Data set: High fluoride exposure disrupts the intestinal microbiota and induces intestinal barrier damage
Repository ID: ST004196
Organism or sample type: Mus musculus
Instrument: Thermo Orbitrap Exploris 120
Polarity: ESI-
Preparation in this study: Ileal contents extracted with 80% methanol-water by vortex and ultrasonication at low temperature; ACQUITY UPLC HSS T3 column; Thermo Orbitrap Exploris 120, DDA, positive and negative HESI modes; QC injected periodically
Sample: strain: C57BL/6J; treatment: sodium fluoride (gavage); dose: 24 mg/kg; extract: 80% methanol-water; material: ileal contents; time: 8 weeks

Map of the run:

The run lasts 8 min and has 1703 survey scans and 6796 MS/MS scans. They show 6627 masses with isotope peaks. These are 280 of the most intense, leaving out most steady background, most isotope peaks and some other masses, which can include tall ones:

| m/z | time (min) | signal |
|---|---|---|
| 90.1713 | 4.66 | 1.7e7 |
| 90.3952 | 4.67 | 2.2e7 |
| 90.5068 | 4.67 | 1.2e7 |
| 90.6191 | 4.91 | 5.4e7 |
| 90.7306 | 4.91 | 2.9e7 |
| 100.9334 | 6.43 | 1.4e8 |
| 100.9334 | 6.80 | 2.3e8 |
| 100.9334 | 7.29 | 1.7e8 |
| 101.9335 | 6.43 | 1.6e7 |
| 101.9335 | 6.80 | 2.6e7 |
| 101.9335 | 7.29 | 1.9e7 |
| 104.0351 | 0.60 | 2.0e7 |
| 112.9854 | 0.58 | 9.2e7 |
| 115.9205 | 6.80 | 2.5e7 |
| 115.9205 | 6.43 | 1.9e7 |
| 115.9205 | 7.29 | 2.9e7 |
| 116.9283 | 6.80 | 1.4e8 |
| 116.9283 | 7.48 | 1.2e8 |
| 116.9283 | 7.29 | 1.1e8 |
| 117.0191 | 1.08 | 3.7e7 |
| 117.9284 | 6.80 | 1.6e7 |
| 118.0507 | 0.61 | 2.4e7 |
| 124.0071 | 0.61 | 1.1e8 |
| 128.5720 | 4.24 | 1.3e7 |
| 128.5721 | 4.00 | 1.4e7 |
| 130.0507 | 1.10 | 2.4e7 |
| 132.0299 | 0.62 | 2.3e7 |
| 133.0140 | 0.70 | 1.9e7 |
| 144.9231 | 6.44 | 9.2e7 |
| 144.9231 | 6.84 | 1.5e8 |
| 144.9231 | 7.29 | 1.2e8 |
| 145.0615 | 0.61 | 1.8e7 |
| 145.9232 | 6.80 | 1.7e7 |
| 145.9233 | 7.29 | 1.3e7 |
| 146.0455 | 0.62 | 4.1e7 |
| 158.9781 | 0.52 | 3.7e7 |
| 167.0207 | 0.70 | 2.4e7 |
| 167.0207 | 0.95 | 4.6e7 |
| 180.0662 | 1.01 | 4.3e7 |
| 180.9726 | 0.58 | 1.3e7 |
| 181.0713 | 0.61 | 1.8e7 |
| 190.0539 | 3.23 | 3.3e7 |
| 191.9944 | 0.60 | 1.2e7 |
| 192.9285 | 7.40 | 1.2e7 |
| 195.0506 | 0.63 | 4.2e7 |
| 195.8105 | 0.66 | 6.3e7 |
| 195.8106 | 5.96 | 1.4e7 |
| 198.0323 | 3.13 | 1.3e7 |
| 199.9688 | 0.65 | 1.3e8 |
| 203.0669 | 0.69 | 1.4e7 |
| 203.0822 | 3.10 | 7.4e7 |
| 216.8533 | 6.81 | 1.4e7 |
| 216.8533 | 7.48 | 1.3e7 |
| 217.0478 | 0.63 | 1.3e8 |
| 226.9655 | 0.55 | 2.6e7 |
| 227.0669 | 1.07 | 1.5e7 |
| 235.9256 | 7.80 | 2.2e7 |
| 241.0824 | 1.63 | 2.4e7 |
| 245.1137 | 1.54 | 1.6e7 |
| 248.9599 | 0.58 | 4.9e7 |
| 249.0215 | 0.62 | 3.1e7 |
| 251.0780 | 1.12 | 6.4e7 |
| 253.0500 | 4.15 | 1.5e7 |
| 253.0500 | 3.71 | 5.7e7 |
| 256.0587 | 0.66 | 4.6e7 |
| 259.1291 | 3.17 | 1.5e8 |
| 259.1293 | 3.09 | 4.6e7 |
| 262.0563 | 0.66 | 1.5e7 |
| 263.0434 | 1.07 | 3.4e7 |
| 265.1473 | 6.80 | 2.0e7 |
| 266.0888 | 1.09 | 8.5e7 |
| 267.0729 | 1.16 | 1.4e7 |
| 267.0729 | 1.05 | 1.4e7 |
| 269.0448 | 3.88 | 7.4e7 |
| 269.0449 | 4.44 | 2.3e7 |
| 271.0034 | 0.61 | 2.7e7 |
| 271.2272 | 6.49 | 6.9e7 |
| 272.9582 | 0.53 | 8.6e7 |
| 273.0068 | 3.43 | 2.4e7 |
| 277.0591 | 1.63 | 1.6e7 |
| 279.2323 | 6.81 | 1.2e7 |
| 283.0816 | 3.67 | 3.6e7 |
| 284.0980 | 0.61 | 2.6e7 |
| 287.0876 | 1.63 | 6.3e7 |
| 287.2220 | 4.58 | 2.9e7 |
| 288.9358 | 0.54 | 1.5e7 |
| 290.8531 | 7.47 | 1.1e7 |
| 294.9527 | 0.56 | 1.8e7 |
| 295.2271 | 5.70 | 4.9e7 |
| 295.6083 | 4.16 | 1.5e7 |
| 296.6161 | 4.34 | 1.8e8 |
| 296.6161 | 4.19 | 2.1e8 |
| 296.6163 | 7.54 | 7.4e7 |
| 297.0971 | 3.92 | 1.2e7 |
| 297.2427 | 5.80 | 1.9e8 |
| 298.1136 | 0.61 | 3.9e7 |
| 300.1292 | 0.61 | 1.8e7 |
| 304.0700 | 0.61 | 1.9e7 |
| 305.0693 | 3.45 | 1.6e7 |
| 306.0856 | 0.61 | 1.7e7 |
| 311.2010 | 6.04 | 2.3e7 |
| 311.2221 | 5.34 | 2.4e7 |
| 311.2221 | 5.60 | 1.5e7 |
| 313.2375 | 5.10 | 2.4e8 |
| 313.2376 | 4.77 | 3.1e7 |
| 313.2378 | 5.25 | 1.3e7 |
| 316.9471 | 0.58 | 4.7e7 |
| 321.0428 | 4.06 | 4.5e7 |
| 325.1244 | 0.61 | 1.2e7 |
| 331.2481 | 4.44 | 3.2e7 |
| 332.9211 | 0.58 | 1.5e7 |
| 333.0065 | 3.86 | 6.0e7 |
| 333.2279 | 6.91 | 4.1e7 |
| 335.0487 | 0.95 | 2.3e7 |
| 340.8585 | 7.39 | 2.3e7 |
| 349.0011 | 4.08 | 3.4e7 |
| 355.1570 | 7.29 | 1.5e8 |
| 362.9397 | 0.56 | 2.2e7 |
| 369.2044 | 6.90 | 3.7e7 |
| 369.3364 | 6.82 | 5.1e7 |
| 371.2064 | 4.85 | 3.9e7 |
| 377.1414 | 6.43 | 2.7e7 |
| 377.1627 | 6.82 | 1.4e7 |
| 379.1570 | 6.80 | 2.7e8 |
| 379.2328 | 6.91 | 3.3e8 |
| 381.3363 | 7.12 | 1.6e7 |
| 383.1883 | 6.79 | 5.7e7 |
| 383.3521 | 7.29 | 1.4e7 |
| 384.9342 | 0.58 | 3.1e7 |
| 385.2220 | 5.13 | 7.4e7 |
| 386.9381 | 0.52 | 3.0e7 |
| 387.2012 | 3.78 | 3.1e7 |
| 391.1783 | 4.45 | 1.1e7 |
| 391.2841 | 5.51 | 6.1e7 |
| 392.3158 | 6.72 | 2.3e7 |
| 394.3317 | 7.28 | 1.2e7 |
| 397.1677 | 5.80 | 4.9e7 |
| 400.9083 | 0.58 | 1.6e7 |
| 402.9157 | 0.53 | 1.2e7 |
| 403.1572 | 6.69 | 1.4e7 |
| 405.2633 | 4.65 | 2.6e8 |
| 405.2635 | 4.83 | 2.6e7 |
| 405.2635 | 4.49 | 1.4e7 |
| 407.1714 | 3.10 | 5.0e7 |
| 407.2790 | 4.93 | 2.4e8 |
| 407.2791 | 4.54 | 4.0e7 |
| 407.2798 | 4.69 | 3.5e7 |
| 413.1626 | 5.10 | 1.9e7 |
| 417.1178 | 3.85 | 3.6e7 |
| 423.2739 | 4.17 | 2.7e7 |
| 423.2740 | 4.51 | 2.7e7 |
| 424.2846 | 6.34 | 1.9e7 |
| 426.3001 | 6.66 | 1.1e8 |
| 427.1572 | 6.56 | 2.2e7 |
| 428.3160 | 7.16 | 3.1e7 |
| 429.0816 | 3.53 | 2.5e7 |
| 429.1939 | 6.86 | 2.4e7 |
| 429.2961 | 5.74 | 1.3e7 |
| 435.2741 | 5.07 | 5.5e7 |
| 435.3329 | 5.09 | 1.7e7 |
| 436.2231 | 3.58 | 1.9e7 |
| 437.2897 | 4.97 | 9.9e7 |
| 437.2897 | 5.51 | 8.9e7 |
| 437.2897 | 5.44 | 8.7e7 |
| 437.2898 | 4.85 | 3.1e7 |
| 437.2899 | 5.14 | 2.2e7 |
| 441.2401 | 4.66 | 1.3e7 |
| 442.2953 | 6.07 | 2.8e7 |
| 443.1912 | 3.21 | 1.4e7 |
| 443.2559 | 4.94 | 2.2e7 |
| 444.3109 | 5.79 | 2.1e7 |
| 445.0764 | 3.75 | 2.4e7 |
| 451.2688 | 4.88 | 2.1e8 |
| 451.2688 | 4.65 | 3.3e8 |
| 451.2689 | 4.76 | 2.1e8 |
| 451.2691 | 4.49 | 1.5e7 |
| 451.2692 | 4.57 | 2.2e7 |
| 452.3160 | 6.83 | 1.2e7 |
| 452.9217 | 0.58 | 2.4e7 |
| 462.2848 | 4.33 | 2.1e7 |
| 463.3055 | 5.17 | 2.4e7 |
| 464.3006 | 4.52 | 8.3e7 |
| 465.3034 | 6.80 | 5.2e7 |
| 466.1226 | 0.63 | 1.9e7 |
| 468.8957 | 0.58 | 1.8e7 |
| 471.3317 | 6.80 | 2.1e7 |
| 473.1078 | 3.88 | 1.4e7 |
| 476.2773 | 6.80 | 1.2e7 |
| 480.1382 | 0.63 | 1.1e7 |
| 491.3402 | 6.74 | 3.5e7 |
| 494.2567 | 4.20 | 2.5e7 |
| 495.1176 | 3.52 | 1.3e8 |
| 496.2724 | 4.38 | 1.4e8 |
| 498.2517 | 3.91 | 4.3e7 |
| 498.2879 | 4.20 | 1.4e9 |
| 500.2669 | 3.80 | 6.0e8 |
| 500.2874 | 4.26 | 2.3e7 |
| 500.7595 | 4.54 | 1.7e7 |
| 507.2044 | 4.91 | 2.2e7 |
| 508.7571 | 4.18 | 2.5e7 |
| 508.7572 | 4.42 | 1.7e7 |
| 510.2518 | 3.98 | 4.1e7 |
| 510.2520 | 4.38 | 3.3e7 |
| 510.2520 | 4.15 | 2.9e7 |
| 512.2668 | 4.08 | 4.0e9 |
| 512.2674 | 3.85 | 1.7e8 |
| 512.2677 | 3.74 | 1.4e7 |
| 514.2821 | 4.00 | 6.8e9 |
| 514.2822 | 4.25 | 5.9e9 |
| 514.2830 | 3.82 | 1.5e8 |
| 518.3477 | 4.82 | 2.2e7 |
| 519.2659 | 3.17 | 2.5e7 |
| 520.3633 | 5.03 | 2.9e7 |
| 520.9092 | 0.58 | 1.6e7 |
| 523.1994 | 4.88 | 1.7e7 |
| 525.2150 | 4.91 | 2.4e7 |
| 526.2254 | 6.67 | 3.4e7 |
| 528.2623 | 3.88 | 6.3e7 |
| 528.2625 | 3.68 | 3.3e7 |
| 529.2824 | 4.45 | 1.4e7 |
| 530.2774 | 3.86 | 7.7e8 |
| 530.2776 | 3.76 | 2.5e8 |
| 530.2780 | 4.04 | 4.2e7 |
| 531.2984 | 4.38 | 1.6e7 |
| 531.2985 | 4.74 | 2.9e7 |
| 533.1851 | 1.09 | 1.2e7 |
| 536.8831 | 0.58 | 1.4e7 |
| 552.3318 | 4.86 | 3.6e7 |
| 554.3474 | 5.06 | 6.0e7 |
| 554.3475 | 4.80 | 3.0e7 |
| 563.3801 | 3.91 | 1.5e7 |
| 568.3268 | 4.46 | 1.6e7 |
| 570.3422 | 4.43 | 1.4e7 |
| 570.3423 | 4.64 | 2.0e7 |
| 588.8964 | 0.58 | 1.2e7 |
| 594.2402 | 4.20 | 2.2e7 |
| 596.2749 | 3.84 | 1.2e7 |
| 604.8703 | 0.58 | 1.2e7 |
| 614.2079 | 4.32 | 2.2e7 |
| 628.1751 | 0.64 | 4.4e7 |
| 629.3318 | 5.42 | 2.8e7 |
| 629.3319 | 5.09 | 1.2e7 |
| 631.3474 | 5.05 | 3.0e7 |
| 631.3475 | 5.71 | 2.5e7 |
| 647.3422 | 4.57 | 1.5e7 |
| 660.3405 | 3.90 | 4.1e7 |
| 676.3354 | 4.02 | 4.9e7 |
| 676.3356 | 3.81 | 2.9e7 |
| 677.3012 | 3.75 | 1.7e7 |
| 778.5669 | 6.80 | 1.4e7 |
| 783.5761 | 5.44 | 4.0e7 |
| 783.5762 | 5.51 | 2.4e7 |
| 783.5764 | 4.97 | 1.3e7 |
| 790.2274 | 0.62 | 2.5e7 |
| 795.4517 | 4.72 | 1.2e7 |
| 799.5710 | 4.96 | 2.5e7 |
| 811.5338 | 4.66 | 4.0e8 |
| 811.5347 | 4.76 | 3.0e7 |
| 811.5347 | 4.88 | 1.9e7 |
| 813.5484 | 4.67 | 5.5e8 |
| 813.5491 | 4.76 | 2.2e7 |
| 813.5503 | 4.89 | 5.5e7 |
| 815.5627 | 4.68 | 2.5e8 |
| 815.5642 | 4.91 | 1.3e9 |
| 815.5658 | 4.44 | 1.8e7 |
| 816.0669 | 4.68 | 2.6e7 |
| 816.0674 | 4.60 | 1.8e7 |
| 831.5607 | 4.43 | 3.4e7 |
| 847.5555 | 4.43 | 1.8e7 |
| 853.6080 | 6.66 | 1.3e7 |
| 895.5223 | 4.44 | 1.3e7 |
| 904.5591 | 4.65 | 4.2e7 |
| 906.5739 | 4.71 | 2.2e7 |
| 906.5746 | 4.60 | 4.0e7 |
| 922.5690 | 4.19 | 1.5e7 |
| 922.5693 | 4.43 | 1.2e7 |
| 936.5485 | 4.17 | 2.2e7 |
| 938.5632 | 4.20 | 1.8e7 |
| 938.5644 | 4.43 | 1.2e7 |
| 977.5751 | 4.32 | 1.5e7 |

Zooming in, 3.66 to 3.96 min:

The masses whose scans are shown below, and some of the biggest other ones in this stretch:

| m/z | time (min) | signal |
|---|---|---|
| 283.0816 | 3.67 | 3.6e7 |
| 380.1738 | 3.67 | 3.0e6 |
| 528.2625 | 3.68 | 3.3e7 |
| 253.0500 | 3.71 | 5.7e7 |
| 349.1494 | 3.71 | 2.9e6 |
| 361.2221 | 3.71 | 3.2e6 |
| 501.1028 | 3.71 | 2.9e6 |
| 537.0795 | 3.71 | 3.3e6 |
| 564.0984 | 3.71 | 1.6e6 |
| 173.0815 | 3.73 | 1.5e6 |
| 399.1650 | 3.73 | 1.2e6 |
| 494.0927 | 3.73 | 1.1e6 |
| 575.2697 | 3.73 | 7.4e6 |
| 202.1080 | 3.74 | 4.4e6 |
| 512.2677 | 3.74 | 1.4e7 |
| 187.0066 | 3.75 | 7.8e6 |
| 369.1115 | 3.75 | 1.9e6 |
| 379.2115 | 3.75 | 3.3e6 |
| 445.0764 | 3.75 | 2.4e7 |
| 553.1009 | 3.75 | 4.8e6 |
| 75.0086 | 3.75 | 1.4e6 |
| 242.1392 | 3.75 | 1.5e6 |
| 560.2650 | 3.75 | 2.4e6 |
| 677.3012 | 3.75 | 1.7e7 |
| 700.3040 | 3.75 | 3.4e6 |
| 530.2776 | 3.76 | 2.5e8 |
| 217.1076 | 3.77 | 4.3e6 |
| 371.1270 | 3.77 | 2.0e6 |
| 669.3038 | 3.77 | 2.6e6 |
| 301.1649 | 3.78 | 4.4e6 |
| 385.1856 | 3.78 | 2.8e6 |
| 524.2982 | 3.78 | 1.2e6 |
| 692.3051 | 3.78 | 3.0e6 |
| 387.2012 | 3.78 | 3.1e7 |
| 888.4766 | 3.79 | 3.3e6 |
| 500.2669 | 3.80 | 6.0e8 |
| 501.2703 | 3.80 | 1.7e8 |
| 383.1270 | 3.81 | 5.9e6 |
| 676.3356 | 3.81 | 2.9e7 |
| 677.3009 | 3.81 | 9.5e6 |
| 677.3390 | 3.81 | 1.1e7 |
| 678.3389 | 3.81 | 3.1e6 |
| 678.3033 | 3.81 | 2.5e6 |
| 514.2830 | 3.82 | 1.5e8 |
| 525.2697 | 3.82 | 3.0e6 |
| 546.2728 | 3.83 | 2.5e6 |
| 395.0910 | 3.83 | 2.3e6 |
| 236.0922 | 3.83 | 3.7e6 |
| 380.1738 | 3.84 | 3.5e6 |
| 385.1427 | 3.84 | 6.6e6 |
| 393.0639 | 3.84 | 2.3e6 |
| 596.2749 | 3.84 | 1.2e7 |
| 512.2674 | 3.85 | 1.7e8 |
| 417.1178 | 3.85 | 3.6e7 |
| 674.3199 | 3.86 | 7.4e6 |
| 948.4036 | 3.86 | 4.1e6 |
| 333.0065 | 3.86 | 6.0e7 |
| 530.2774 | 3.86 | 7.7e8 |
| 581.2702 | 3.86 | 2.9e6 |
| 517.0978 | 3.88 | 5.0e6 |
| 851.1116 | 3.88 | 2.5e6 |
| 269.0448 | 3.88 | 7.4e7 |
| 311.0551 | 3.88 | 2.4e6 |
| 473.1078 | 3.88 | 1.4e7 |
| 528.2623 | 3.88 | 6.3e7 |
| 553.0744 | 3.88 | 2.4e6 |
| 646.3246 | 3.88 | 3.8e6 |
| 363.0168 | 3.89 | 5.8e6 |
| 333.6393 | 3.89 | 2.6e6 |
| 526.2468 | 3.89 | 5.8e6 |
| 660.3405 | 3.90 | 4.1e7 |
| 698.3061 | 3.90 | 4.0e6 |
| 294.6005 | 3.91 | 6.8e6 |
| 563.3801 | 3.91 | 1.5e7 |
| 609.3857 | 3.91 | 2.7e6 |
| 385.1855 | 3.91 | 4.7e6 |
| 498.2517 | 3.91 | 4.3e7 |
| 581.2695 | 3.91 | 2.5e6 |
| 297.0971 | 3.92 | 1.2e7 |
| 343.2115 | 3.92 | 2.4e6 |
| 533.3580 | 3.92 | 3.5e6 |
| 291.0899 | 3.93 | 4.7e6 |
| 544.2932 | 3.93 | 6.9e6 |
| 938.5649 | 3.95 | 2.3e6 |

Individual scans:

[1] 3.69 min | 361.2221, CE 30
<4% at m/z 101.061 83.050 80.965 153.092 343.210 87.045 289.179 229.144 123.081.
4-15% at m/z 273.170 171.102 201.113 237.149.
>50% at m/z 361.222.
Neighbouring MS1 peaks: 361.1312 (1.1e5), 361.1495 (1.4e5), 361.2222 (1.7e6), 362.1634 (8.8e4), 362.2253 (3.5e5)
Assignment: Likely formula C18H34O7 ([M-H]-, ion C18H33O7-). Confidence 0.99.
Fragment ions:
- 361.222 = C18H33O7- precursor
- 273.170 = C14H25O5- loss of C4H8O2
- 229.144 = C12H21O4-
- 201.113 = C10H17O4-
- 171.102 = C9H15O3-
- 153.092 = C9H13O2-
- 123.081 = C8H11O-
- 101.061 = C5H9O2-
- 87.045 = C4H7O2-
- 83.050 = C5H7O-

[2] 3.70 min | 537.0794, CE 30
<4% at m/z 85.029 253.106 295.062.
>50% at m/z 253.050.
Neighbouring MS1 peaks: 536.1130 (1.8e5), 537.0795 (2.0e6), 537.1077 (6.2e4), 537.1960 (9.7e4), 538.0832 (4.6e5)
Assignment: [M+Cl]- of C24H22O12; a weak lead is Malonyldaidzin, O=C(O)CC(=O)OCC1OC(Oc2ccc3c(=O)c(-c4ccc(O)cc4)coc3c2)C(O)C(O)C1O or something close to it. Confidence 0.60.
Fragment ions:
- 253.050 = C15H9O4-
Candidates for C24H22O12 [M+Cl]-, with the chance of each:
- Malonyldaidzin, O=C(O)CC(=O)OCC1OC(Oc2ccc3c(=O)c(-c4ccc(O)cc4)coc3c2)C(O)C(O)C1O: 0.24
- O=C(O)CC(=O)OCC1OC(Oc2cc(O)c3c(=O)cc(-c4ccccc4)oc3c2)C(O)C(O)C1O: 0.04
- something else: 0.72

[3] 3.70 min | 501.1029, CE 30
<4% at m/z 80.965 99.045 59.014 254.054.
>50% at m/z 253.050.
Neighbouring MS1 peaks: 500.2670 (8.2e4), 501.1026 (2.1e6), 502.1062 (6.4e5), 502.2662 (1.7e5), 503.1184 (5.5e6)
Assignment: Elutes with scan 2, and together they fit one molecule, C24H22O12, as [M+Cl]- there and [M-H]- here. The ion is then C24H21O12-.
Fragment ions:
- 253.050 = C15H9O4-
Candidates for C24H22O12 [M-H]-, with the chance of each:
- O=C(O)CC(=O)OCC1OC(Oc2cc(O)c3c(=O)c(-c4ccccc4)coc3c2)C(O)C(O)C1O: 0.06
- Malonyldaidzin, O=C(O)CC(=O)OCC1OC(Oc2ccc3c(=O)c(-c4ccc(O)cc4)coc3c2)C(O)C(O)C1O: 0.05
- O=C(O)CC(=O)OCC1OC(Oc2cccc3c(=O)c(-c4ccc(O)cc4)coc23)C(O)C(O)C1O: 0.04
- something else: 0.85

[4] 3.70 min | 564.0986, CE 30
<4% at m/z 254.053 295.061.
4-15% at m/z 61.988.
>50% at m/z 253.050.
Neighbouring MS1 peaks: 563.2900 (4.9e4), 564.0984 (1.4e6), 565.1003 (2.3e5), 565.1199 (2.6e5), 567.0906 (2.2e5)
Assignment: Appears at about the same time as scan 2, and the two masses fit one molecule, C24H22O12, as [M+Cl]- there and [M+NO3]- here. The ion is then C24H22NO15-.
Fragment ions:
- 253.050 = C15H9O4-

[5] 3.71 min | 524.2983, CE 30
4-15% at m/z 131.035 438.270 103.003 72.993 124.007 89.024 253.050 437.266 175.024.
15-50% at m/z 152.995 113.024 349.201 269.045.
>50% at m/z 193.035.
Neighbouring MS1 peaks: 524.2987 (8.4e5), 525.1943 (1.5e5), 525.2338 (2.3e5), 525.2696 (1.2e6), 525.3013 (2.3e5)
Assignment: The ion is C24H47NO9P-. Confidence 0.97. Class: Glycerophospholipids.
Fragment ions:
- 437.266 = C21H42O7P- loss of C3H5NO2
- 175.024 = C6H7O6-
- 152.995 = C3H6O5P-
- 131.035 = C5H7O4-
- 113.024 = C5H5O3-
- 103.003 = C3H3O4-
- 89.024 = C3H5O3-
- 72.993 = C2HO3-

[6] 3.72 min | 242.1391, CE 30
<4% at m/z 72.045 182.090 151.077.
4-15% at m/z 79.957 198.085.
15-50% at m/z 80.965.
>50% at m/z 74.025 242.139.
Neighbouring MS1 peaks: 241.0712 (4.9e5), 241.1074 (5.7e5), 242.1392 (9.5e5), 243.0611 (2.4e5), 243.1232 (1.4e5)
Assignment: Tentative composition C12H20NO4-. A better scan would help confirm this. Confidence 0.81.
Fragment ions:
- 242.139 = C12H20NO4- precursor
- 74.025 = C2H4NO2-

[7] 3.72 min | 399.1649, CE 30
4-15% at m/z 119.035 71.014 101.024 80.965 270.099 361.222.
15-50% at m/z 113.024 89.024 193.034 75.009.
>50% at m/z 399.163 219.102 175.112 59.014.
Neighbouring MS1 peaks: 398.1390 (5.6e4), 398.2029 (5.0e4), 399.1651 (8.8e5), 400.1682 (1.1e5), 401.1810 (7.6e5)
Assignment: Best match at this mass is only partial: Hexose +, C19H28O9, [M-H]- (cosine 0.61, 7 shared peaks). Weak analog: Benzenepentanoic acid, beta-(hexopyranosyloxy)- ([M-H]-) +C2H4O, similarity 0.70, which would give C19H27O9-. Formula candidates: C19H27O9- 0.86. The first would be C19H28O9 as [M-H]-. Under C19H27O9-: fragment formulas: 219.102 C13H15O3-, 193.034 C6H9O7-, 175.112 C12H15O-, 119.035 C4H7O4-, 113.024 C5H5O3-, 101.024 C4H5O3-, 89.024 C3H5O3-, 75.009 C2H3O3-, 71.014 C3H3O2-, 59.014 C2H3O2-. Losses from the precursor: C6H12O6 to 219.102.

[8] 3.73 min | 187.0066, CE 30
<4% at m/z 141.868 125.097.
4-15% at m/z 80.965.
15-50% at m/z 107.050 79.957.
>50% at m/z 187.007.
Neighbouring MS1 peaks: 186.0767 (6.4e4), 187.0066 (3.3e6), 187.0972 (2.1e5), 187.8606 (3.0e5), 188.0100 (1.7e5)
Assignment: [M-H]- of C7H8O4S, probably p-Cresol sulfate, Cc1ccc(OS(=O)(=O)O)cc1. Confidence 0.73. Class: Organic sulfuric acids and derivatives.
Fragment ions:
- 187.007 = C7H7O4S- precursor
- 107.050 = C7H7O- from *Oc1ccc(C)cc1
- 80.965 = HO3S-
Candidates for C7H8O4S [M-H]-, with the chance of each:
- p-Cresol sulfate, Cc1ccc(OS(=O)(=O)O)cc1: 0.73
- o-cresol sulfate, Cc1ccccc1OS(=O)(=O)O: 0.05
- something else: 0.22

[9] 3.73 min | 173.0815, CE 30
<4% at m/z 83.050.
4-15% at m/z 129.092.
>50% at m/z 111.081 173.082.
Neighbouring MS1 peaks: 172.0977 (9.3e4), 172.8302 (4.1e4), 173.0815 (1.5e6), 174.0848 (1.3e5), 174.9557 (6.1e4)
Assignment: [M-H]- of C8H14O4, probably Suberic acid, O=C(O)CCCCCCC(=O)O. Confidence 0.81. Class: Fatty Acyls.
Fragment ions:
- 173.082 = C8H13O4- precursor
- 129.092 = C7H13O2- loss of CO2
- 111.081 = C7H11O- loss of CH2O3
Candidates for C8H14O4 [M-H]-, with the chance of each:
- Suberic acid, O=C(O)CCCCCCC(=O)O: 0.81
- something else: 0.19

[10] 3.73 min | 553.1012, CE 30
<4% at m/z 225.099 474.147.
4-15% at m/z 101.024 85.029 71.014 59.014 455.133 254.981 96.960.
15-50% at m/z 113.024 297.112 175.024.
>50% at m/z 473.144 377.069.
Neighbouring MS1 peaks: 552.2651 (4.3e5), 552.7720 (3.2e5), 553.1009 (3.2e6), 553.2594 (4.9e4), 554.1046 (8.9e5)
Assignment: Tentative composition C24H25O13S-. Confidence 0.81.
Fragment ions:
- 473.144 = C24H25O10- loss of SO3
- 455.133 = C24H23O9- loss of H2O4S
- 377.069 = C18H17O7S-
- 297.112 = C18H17O4-
- 254.981 = C6H7O9S-
- 175.024 = C6H7O6-
- 113.024 = C5H5O3-
- 101.024 = C4H5O3-
- 96.960 = HO4S-
- 85.029 = C4H5O2-
- 71.014 = C3H3O2-
- 59.014 = C2H3O2-

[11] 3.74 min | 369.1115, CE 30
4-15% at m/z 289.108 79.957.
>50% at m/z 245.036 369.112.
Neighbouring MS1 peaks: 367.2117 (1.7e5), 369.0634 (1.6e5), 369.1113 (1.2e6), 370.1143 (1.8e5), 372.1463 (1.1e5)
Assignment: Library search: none. Formula candidates: C16H21N2O6S- 0.66. The first would be C16H22N2O6S as [M-H]-.

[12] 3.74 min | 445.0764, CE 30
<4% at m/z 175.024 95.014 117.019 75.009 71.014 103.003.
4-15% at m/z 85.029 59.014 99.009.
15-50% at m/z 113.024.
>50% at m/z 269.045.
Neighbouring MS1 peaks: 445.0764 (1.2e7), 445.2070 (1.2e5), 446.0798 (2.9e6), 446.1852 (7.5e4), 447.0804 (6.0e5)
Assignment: Likely formula C21H18O11 ([M-H]-, ion C21H17O11-). Confidence 0.99. Class: Flavonoids.
Fragment ions:
- 269.045 = C15H9O5-
- 113.024 = C5H5O3-
- 99.009 = C4H3O3-
- 85.029 = C4H5O2-
- 59.014 = C2H3O2-
Candidates for C21H18O11 [M-H]-, with the chance of each:
- 5,7,2'-Trihydroxyflavone 7-glucuronide, O=C(O)C1OC(Oc2cc(O)c3c(=O)cc(-c4ccccc4O)oc3c2)C(O)C(O)C1O: 0.20
- apigenin-7-O-glucuronide, O=C(O)C1OC(Oc2cc(O)c3c(=O)cc(-c4ccc(O)cc4)oc3c2)C(O)C(O)C1O: 0.13
- O=C(O)C1OC(Oc2cc(O)c3c(=O)c(-c4ccc(O)cc4)coc3c2)C(O)C(O)C1O: 0.03
- something else: 0.64

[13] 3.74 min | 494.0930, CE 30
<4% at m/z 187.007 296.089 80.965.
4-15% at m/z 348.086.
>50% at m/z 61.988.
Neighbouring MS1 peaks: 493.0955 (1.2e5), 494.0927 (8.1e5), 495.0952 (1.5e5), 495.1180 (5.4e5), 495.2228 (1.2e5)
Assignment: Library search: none. Formula candidates: C22H24NO8S2- 0.18.

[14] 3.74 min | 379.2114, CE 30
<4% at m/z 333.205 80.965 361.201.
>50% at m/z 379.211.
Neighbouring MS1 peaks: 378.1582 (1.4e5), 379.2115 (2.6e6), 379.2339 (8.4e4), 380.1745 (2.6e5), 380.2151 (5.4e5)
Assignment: Tentative composition C21H31O6-. A better scan would help confirm this.

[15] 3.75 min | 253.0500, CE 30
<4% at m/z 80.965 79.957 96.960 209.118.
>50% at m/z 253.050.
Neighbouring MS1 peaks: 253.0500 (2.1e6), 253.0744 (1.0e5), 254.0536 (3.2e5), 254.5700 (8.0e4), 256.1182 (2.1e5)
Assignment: Likely inorganic or metal-containing ion. Confidence 0.80.

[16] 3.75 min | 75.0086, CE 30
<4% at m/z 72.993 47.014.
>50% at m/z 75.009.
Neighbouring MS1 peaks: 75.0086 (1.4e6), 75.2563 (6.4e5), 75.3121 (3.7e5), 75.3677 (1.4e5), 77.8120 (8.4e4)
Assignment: The ion is C2H3O3-. A better scan would help confirm this.

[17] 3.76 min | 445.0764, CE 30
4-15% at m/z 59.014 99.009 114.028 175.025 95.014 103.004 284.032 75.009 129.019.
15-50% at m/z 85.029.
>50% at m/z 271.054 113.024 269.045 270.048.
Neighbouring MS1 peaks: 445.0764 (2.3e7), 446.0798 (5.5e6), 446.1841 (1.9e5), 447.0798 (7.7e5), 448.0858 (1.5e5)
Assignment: The ion is C21H17O11-. Some main peaks are unassigned, so the spectrum may be mixed.

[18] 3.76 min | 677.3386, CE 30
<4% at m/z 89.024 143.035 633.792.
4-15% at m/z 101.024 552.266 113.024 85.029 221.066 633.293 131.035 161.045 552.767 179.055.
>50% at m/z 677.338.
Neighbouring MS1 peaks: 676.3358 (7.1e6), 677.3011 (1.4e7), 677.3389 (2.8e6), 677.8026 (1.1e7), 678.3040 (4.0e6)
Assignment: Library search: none. No formula scored well. The spectrum may be mixed.

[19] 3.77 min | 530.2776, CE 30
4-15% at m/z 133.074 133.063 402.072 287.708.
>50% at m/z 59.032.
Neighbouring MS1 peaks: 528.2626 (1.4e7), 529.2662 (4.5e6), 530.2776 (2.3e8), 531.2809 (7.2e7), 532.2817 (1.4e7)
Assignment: Tentative composition C26H44NO8S-. A better scan would help confirm this. Some main peaks are unassigned, so the spectrum may be mixed.

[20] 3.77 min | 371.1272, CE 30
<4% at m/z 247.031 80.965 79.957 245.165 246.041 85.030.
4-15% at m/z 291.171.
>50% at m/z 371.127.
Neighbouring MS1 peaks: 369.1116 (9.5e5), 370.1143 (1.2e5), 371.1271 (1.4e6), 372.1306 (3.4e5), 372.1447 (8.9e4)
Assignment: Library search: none. Formula candidates: C16H23N2O6S- 0.45. Losses from the precursor: SO3 to 291.171.

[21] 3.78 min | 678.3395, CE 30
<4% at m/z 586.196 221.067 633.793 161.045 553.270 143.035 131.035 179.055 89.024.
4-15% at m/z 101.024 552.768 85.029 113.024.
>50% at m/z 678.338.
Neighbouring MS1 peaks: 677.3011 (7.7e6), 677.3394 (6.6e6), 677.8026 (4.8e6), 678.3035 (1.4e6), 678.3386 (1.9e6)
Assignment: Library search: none. No formula scored well. The spectrum may be mixed.

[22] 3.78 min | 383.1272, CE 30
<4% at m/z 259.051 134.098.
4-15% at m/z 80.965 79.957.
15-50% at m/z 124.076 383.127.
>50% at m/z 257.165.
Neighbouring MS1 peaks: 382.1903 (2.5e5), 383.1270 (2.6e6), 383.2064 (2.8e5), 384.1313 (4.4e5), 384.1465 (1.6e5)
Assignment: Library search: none. Formula candidates: C17H23N2O6S- 0.75. The first would be C17H24N2O6S as [M-H]-. Under C17H23N2O6S-: fragments: 257.165 C16H21N2O-, 124.076 C7H10NO-, 80.965 HO3S-.

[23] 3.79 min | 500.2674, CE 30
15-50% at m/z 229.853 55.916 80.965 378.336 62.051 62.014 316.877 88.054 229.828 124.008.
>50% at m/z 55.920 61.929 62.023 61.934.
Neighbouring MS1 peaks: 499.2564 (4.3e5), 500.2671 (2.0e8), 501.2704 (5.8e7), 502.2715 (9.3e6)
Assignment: Tentative composition C25H42NO7S-. A better scan would help confirm this. Some main peaks are unassigned, so the spectrum may be mixed.

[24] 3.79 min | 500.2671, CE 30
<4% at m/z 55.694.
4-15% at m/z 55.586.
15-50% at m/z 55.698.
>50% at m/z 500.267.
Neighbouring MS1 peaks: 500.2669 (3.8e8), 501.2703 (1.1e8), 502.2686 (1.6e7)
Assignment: Tentative composition C25H42NO7S-. A better scan would help confirm this.

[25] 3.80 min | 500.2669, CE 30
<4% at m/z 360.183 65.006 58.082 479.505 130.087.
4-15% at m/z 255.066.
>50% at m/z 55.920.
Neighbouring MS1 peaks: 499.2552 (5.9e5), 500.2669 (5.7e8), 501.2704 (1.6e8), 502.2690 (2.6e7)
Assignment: Tentative composition C25H42NO7S-. A better scan would help confirm this. Some main peaks are unassigned, so the spectrum may be mixed.

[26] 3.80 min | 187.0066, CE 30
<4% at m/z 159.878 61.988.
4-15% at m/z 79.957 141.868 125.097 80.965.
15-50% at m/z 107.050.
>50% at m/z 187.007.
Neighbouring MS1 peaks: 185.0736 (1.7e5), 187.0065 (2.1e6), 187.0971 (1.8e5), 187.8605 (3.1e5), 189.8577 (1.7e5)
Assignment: [M-H]- of C7H8O4S, probably p-Cresol sulfate, Cc1ccc(OS(=O)(=O)O)cc1. Confidence 0.72. Class: Organic sulfuric acids and derivatives.
Fragment ions:
- 187.007 = C7H7O4S- precursor
- 107.050 = C7H7O- from *Oc1ccc(C)cc1
- 80.965 = HO3S-
Candidates for C7H8O4S [M-H]-, with the chance of each:
- p-Cresol sulfate, Cc1ccc(OS(=O)(=O)O)cc1: 0.72
- o-cresol sulfate, Cc1ccccc1OS(=O)(=O)O: 0.05
- something else: 0.23

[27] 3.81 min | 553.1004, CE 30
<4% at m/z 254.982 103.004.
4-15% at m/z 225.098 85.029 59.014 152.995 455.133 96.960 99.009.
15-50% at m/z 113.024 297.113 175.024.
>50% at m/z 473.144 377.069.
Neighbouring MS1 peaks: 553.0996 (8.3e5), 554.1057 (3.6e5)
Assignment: Tentative composition C24H25O13S-. Confidence 0.81.
Fragment ions:
- 473.144 = C24H25O10- loss of SO3
- 455.133 = C24H23O9- loss of H2O4S
- 377.069 = C18H17O7S-
- 297.113 = C18H17O4-
- 225.098 = C8H17O7-
- 175.024 = C6H7O6-
- 113.024 = C5H5O3-
- 99.009 = C4H3O3-
- 96.960 = HO4S-
- 85.029 = C4H5O2-
- 59.014 = C2H3O2-

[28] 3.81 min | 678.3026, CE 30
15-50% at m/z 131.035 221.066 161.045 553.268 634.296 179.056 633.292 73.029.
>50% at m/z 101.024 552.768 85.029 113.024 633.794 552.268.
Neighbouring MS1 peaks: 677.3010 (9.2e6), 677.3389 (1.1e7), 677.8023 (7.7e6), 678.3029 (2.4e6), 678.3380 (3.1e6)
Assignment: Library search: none. No formula scored well. The spectrum may be mixed.

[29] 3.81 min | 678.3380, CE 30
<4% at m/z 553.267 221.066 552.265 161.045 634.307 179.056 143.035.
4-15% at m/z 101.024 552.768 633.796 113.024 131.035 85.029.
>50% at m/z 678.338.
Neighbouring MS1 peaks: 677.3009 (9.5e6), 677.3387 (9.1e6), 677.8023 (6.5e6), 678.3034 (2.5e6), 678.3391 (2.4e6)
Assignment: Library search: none. No formula scored well. The spectrum may be mixed.

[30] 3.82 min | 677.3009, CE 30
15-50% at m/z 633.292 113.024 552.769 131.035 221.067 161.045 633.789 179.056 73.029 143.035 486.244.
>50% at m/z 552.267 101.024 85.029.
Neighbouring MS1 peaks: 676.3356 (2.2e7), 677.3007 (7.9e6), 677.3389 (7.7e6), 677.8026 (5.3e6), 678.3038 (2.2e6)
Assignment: Likely multiply charged ion. This ion alone may not settle the call. Confidence 0.90. The spectrum may be mixed.

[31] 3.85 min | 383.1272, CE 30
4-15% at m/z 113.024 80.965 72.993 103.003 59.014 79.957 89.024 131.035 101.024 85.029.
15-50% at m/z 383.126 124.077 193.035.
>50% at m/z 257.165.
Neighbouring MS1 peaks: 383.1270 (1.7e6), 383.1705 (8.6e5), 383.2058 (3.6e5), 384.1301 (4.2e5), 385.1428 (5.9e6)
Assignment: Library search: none. Formula candidates: C17H23N2O6S- 0.57. The first would be C17H24N2O6S as [M-H]-. Under C17H23N2O6S-: assigned product ions: 257.165 C16H21N2O-, 131.035 C5H7O4-, 124.077 C7H10NO-, 113.024 C5H5O3-, 103.003 C3H3O4-, 101.024 C4H5O3-, 89.024 C3H5O3-, 85.029 C4H5O2-, 80.965 HO3S-, 72.993 C2HO3-, 59.014 C2H3O2-.

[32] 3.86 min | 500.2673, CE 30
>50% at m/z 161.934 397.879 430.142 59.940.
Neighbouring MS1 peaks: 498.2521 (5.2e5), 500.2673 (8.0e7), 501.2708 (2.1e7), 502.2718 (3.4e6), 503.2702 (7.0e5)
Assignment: Tentative composition C25H42NO7S-. A better scan would help confirm this. Some main peaks are unassigned, so the spectrum may be mixed.

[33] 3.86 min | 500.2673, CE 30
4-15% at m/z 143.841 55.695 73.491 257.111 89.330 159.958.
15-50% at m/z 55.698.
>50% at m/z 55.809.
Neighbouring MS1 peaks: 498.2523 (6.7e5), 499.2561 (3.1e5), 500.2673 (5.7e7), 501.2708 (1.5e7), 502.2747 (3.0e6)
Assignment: Tentative composition C25H42NO7S-. A better scan would help confirm this. Some main peaks are unassigned, so the spectrum may be mixed.

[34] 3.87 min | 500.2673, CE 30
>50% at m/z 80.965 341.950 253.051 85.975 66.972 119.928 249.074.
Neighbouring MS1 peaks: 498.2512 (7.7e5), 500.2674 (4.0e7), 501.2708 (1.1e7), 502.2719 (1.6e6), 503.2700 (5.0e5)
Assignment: Tentative composition C25H42NO7S-. A better scan would help confirm this. Some main peaks are unassigned, so the spectrum may be mixed.

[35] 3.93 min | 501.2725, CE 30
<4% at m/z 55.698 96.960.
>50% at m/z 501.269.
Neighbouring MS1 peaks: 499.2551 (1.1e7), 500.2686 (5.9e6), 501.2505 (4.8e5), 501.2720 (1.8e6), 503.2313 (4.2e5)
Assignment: Tentative composition C25H42NO7S-. What was isolated is the M+1 isotope of that ion.

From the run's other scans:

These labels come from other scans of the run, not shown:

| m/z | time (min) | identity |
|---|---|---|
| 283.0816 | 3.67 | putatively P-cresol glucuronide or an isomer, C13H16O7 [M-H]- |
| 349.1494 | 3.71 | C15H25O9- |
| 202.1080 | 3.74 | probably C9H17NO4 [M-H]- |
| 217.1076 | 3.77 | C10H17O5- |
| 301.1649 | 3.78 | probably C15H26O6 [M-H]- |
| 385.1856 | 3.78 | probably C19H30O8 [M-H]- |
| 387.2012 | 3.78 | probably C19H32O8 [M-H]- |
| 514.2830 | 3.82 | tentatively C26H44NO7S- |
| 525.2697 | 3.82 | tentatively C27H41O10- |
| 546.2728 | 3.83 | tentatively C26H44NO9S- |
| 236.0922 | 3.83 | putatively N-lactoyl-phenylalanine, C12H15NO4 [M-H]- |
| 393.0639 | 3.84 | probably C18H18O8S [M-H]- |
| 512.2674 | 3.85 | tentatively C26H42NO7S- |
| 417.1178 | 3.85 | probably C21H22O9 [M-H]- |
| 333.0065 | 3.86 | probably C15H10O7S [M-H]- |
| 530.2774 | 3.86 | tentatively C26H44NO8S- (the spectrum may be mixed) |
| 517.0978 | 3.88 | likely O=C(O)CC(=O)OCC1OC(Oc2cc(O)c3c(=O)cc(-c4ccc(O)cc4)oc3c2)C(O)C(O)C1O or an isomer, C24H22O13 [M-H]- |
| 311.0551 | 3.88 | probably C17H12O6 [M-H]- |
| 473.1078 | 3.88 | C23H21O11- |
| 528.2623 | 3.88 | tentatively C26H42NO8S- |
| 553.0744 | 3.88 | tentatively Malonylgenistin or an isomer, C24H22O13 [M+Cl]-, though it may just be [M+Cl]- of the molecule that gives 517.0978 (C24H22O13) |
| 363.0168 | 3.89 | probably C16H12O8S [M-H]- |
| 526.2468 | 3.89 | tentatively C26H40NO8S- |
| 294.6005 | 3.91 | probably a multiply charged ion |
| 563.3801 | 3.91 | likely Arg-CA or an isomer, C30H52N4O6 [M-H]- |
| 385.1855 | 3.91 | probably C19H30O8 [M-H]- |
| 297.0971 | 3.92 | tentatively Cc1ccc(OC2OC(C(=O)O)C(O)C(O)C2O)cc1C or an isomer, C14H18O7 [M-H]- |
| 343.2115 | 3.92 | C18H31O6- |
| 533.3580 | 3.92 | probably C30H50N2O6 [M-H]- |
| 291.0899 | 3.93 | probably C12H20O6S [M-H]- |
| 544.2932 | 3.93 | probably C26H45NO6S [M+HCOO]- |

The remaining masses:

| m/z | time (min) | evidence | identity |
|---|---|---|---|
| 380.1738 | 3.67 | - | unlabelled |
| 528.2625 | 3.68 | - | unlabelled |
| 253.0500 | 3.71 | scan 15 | probably an inorganic or metal-containing ion |
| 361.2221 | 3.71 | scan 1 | probably C18H34O7 [M-H]- |
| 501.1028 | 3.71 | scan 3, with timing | probably [M-H]- of the molecule that gives 537.0795 (tentatively Malonyldaidzin or an isomer) |
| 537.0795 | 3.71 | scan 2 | tentatively Malonyldaidzin or an isomer, C24H22O12 [M+Cl]- |
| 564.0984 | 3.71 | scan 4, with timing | probably [M+NO3]- of the molecule that gives 537.0795 (tentatively Malonyldaidzin or an isomer) |
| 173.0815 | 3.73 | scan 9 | likely Suberic acid, C8H14O4 [M-H]- |
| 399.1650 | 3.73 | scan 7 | unlabelled |
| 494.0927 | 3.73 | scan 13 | unlabelled |
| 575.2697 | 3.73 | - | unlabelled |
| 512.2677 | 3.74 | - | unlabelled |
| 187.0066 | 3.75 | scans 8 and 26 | likely p-Cresol sulfate, C7H8O4S [M-H]- |
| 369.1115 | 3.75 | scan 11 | unlabelled |
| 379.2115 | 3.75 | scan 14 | tentatively C21H31O6- |
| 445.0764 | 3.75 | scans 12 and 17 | probably C21H18O11 [M-H]- |
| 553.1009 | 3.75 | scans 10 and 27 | tentatively C24H25O13S- |
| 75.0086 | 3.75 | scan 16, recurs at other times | probably C2H3O3- (perhaps background, or a peak's tail) |
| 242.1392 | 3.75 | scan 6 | tentatively C12H20NO4- |
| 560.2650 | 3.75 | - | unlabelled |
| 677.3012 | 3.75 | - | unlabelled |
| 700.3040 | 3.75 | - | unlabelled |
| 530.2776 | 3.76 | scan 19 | tentatively C26H44NO8S- (the spectrum may be mixed) |
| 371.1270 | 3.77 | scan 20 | unlabelled |
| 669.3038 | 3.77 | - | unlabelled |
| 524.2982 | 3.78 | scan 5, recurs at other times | C24H47NO9P- (perhaps background, or a peak's tail) |
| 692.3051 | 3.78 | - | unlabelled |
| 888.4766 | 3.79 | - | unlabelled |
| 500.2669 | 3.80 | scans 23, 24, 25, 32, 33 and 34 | tentatively C25H42NO7S- (the spectrum may be mixed) |
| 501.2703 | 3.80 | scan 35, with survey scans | probably an isotope peak of 500.2669 |
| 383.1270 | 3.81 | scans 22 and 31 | unlabelled |
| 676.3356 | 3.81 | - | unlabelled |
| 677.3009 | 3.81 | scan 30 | probably a multiply charged ion |
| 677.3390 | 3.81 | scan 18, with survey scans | probably an isotope peak of 676.3356 |
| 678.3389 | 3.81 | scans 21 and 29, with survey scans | probably an isotope peak of 676.3356 |
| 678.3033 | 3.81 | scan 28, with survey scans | probably an isotope peak of 677.3009 |
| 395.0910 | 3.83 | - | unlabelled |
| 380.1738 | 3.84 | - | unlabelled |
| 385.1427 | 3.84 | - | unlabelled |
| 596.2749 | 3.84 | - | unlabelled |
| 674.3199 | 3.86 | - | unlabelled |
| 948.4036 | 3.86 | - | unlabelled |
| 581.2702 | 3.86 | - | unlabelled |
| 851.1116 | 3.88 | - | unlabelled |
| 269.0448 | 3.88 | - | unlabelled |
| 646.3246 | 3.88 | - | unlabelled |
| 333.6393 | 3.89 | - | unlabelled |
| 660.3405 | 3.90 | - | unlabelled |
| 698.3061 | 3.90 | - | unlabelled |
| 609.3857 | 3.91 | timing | probably [M+HCOO]- of the molecule that gives 563.3801 (likely Arg-CA or an isomer) |
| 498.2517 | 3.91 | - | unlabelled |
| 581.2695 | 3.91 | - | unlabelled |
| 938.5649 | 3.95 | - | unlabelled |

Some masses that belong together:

- At 3.71 min, 3 masses probably come from one molecule, tentatively Malonyldaidzin or an isomer (C24H22O12): 537.0795 [M+Cl]-, 501.1028 [M-H]- and 564.0984 [M+NO3]-.
- At 3.91 min, 2 masses probably come from one molecule, likely Arg-CA or an isomer (C30H52N4O6): 563.3801 [M-H]- and 609.3857 [M+HCOO]-.